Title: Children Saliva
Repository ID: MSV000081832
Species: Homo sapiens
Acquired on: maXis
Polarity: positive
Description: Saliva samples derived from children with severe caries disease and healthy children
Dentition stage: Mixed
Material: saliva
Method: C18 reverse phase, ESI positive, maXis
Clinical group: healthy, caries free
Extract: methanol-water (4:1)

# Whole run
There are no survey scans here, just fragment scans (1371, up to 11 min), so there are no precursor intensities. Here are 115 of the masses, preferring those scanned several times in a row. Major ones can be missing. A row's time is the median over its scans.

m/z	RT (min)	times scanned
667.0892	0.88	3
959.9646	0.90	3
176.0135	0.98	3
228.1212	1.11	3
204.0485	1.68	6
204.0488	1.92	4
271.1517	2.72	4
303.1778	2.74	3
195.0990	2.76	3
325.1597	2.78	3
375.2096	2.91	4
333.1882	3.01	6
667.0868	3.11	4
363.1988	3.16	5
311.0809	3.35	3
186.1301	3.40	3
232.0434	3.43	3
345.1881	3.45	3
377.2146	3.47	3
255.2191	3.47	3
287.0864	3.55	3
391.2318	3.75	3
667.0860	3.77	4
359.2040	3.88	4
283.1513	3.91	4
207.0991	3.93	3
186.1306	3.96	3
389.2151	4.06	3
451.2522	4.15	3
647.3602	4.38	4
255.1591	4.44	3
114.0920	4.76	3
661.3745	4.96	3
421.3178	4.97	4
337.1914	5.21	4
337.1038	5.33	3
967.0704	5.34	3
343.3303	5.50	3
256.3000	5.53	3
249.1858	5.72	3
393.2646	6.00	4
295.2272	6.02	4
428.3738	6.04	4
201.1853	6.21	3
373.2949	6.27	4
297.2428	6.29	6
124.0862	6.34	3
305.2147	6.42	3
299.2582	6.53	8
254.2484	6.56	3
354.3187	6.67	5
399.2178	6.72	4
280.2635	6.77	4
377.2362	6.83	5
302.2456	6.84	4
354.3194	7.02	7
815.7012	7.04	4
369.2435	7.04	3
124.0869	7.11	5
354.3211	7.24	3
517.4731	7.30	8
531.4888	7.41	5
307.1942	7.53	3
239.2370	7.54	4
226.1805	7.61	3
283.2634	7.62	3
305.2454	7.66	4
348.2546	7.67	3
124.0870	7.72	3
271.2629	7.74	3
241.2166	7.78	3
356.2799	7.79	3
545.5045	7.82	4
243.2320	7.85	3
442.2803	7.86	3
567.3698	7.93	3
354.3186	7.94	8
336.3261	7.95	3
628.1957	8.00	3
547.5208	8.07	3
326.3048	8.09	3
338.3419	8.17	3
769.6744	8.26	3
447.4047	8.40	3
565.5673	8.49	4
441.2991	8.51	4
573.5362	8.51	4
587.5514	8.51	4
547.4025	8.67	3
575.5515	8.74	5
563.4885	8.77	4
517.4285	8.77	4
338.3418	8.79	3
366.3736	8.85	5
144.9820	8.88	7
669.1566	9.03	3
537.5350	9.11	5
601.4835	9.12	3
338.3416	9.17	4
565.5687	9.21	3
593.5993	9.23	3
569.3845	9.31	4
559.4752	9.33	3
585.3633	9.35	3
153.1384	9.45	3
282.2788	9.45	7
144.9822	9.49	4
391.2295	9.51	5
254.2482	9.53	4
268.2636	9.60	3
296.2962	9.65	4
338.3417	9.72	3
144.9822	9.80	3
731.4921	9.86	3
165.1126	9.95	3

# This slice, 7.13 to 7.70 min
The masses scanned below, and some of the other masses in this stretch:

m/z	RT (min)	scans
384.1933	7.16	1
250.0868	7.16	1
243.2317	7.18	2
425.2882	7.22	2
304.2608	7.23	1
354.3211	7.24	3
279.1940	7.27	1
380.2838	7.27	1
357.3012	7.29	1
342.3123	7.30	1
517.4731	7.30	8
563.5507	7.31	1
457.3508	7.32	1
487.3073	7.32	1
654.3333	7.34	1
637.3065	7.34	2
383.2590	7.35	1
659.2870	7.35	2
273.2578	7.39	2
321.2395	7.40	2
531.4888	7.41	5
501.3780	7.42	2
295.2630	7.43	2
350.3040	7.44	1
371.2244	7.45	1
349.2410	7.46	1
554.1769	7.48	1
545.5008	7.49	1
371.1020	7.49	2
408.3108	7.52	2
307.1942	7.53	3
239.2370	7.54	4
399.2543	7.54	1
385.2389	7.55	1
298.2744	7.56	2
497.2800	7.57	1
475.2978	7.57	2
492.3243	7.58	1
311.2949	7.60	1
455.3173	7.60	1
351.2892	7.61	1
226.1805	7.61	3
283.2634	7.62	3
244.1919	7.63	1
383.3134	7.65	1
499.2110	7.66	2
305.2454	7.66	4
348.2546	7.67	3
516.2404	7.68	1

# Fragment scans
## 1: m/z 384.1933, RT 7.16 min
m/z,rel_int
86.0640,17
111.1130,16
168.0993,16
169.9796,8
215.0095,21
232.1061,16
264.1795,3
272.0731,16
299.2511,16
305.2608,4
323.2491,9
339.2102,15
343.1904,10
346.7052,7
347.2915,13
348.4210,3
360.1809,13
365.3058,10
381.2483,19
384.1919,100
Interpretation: The ion is C24H27NNaO2+. A better scan would help confirm this.

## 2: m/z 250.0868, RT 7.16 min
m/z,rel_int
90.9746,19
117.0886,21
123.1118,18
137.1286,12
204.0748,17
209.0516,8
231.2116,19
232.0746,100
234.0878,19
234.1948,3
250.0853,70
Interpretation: Ion formula probably C16H12NO2+.

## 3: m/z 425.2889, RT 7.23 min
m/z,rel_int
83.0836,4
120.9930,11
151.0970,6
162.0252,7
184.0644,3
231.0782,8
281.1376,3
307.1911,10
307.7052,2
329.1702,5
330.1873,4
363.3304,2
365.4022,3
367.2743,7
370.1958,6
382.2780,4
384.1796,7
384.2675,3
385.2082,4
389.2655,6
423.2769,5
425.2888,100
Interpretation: Ion formula probably C22H42NaO6+. Another ion of the same compound would help confirm this.

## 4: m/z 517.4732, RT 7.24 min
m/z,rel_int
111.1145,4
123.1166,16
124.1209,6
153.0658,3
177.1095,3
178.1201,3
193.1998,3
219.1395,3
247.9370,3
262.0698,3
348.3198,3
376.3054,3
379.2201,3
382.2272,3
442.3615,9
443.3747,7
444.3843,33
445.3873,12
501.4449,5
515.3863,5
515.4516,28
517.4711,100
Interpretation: Small ions: 123.1166 C9H15+. Formula: undetermined. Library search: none.

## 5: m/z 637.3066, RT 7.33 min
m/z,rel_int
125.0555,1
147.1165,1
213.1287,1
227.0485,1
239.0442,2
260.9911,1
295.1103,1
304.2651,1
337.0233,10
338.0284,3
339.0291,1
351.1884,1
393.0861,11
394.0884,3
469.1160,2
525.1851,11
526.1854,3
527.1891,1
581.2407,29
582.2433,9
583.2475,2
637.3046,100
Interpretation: Ion formula probably C33H51O8P2+.
Peaks:
  637.3046 = precursor
  581.2407 = C29H43O8P2+ loss of C4H8
  526.1854 = C25H36O8P2+•
  469.1160 = C21H27O8P2+
  393.0861 = C15H23O8P2+
  337.0233 = C11H15O8P2+
  260.9911 = C5H11O8P2+
  239.0442 = C4H17O7P2+
  147.1165 = C11H15+

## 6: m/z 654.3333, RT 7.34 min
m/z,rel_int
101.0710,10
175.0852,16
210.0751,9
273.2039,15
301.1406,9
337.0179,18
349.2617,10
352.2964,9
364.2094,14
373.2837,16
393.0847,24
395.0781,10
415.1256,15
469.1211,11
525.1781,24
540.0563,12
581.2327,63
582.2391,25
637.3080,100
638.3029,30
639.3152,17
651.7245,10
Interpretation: Ion formula probably C33H54NO8P2+. This spectrum alone may not be enough to confirm it.
Peaks:
  638.3029 = C32H50NO8P2+ loss of CH4
  637.3080 = C33H51O8P2+ loss of NH3
  582.2391 = C28H42NO8P2+ loss of C5H12
  525.1781 = C25H35O8P2+
  395.0781 = C18H21O6P2+
  393.0847 = C15H23O8P2+
  373.2837 = C21H42O3P+
  352.2964 = C18H43NO3P+
  349.2617 = C21H35NO3+•
  273.2039 = C15H29O4+
  210.0751 = C10H12NO4+

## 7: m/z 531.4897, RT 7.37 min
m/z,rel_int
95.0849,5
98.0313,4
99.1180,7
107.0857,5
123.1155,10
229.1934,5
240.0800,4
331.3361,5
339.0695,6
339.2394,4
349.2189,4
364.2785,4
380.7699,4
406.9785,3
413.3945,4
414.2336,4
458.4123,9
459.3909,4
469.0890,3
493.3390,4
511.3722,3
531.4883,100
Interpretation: Small ions: 107.0857 C8H11+, 95.0849 C7H11+. Formula: undetermined. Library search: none.

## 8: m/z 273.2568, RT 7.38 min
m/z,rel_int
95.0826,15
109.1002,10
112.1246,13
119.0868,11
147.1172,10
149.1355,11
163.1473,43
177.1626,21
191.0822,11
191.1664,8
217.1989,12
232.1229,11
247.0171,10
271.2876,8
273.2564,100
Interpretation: The ion is C20H33+.

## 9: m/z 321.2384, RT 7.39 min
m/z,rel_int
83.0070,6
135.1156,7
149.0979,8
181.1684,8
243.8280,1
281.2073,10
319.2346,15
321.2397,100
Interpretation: Ion formula probably C18H34NaO3+. Another ion of the same compound would help confirm this.

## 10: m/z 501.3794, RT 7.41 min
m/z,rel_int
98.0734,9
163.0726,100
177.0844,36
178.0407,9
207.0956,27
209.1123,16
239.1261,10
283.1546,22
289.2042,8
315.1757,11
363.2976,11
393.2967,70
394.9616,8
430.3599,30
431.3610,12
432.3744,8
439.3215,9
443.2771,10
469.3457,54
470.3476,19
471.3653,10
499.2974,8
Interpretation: Ion formula probably C24H49N6O5+.
Peaks:
  471.3653 = C23H47N6O4+ loss of CH2O
  363.2976 = C17H39N4O4+
  315.1757 = C12H23N6O4+
  283.1546 = C15H23O5+
  209.1123 = C7H17N2O5+
  163.0726 = C6H7N6+

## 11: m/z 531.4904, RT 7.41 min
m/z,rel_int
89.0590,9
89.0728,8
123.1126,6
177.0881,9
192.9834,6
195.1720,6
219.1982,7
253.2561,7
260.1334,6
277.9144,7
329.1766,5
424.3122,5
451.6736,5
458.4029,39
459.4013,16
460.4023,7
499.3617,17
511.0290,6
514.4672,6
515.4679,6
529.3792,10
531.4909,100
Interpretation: Ion formula probably C34H63N2O2+. A better scan would help confirm this.

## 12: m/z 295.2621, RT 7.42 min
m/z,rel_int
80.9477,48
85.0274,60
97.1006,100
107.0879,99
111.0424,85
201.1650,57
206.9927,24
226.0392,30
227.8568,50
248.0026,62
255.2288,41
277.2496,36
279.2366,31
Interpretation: Mass differences fit H2O to 277.2496. Small ions: 97.1006 C7H13+. Formula: undetermined. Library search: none.

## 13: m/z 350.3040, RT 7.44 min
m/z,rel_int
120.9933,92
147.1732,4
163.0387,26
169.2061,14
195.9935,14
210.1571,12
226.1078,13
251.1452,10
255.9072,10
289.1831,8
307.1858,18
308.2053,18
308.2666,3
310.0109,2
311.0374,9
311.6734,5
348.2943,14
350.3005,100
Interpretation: The ion is C20H41NNaO2+. Another ion of the same compound would help confirm this. Much of the strong signal is not assigned to this ion.

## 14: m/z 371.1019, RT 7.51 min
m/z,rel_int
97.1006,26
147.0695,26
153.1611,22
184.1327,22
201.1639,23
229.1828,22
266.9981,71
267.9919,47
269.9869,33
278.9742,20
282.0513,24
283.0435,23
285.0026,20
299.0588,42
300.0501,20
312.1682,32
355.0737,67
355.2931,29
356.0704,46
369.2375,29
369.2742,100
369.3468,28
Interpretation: Likely siloxane background ion. A better scan would help confirm this.

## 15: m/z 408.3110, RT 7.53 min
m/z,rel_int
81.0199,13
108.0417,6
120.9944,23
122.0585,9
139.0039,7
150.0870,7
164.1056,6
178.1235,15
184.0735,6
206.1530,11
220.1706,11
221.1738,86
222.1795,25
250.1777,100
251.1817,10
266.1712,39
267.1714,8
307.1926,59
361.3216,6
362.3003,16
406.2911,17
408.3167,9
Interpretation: Ion formula probably C24H42NO4+. A better scan would help confirm this.

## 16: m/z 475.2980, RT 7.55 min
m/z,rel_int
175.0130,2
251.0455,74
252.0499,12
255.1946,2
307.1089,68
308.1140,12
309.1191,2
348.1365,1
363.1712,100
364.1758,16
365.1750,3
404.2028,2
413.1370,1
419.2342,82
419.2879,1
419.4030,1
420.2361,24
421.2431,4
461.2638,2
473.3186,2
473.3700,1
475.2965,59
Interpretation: Likely formula C28H43O4P ([M+H]+, ion C28H44O4P+). Class: Organic phosphoric acids and derivatives.
Peaks:
  475.2965 = precursor
  419.2342 = C24H36O4P+ loss of C4H8
  363.1712 = C20H28O4P+
  307.1089 = C16H20O4P+
  251.0455 = C12H12O4P+

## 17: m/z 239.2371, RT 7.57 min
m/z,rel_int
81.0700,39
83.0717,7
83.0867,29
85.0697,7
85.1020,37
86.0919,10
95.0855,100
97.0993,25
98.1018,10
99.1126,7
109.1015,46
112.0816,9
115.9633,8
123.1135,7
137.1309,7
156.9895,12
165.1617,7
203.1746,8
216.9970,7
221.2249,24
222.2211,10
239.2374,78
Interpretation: Likely formula C16H32O2 ([M+H-H2O]+, ion C16H31O+). Class: Fatty Acyls. A better scan would help confirm this.
Peaks:
  239.2374 = precursor
  221.2249 = C16H29+ loss of H2O
  109.1015 = C8H13+
  95.0855 = C7H11+
  85.1020 = C6H13+
  81.0700 = C6H9+
Possible structures for C16H32O2 [M+H-H2O]+ (probability):
  Palmitic acid, CCCCCCCCCCCCCCCC(=O)O: 0.42
  2,3-dimethyltetradecanoic acid, CCCCCCCCCCCC(C)C(C)C(=O)O: 0.03
  none of these: 0.55

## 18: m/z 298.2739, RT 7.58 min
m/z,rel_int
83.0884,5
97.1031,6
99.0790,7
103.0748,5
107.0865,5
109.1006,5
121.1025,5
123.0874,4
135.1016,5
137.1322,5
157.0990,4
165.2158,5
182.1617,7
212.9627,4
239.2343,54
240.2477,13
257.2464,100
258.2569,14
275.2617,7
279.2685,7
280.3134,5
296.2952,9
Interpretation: The ion is C18H36NO2+. A better scan would help confirm this.
Peaks:
  257.2464 = C16H33O2+ loss of C2H3N
  137.1322 = C10H17+
  109.1006 = C8H13+
  107.0865 = C8H11+
  103.0748 = C5H11O2+

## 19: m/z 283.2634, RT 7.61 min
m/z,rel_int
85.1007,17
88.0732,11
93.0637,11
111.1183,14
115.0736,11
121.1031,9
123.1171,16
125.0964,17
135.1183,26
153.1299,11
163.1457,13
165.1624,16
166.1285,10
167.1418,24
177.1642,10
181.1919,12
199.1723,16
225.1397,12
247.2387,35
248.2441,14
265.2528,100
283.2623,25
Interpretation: The ion is C18H35O2+.

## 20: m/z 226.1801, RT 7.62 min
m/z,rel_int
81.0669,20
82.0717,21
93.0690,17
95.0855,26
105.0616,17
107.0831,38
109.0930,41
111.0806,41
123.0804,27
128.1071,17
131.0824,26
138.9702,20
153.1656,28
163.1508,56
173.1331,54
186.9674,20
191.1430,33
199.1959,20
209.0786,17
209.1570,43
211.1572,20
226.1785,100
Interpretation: The ion is C13H24NO2+.

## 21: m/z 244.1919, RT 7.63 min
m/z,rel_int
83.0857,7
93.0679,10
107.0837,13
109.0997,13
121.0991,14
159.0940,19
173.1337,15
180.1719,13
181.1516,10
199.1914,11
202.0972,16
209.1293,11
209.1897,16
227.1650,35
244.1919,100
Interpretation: Ion formula probably C13H26NO3+. Another ion of the same compound would help confirm this.

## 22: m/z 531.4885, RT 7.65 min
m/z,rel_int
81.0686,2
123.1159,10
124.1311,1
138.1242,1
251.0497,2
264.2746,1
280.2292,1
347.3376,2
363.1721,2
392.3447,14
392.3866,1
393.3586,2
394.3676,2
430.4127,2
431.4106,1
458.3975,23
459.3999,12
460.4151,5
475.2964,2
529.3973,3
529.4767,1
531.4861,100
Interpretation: Likely formula C34H62N2O2 ([M+H]+, ion C34H63N2O2+). A better scan would help confirm this.
Peaks:
  531.4861 = precursor
  460.4151 = C30H54NO2+ loss of C4H9N
  458.3975 = C30H52NO2+ loss of C4H11N
  394.3676 = C25H48NO2+
  392.3866 = C26H50NO+
  123.1159 = C9H15+

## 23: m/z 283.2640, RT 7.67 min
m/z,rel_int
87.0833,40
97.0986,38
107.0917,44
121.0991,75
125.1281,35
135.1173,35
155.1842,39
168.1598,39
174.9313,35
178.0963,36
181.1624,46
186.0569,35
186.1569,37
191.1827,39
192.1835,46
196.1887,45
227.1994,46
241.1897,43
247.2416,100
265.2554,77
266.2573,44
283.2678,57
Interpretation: Mass differences fit 2 H2O to 247.2416. Formula: undetermined. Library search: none.

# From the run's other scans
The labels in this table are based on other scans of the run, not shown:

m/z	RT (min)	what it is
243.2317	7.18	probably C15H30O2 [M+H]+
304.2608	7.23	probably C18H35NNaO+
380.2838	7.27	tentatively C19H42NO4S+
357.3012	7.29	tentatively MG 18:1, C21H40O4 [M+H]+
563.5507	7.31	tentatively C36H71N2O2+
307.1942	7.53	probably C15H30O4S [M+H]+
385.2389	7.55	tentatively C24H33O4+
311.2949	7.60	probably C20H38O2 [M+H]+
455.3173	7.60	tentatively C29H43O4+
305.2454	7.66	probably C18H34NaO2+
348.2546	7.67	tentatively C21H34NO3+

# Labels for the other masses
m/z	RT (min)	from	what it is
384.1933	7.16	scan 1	probably C24H27NNaO2+
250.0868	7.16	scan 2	tentatively C16H12NO2+
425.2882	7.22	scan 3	tentatively C22H42NaO6+
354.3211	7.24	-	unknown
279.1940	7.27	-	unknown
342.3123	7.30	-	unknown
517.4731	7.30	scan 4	unknown
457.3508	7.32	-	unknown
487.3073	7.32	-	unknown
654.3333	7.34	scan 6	tentatively C33H54NO8P2+
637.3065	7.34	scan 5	tentatively C33H51O8P2+
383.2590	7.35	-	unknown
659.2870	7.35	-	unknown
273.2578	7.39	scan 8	probably C20H33+
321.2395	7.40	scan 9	tentatively C18H34NaO3+
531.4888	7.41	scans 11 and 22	probably C34H62N2O2 [M+H]+
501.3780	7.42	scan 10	tentatively C24H49N6O5+
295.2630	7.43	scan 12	unknown
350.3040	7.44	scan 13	probably C20H41NNaO2+ (the spectrum may be mixed)
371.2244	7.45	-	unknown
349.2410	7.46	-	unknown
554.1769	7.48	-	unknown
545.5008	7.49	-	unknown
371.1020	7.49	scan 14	probably a siloxane background ion
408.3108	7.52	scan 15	tentatively C24H42NO4+
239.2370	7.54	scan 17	probably C16H32O2 [M+H-H2O]+
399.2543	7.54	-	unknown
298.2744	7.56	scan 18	probably C18H36NO2+
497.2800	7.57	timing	probably [M+Na]+ of the molecule that gives 475.2978 (C28H43O4P)
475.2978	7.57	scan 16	probably C28H43O4P [M+H]+
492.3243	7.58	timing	probably [M+NH4]+ of the molecule that gives 475.2978 (C28H43O4P)
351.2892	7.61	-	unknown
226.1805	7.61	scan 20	probably C13H24NO2+
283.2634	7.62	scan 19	probably C18H35O2+
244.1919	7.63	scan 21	tentatively C13H26NO3+
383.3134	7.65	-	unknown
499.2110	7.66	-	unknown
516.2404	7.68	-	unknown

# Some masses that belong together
- At 7.57 min, 3 masses probably come from one molecule, C28H43O4P: 475.2978 [M+H]+, 497.2800 [M+Na]+ and 492.3243 [M+NH4]+.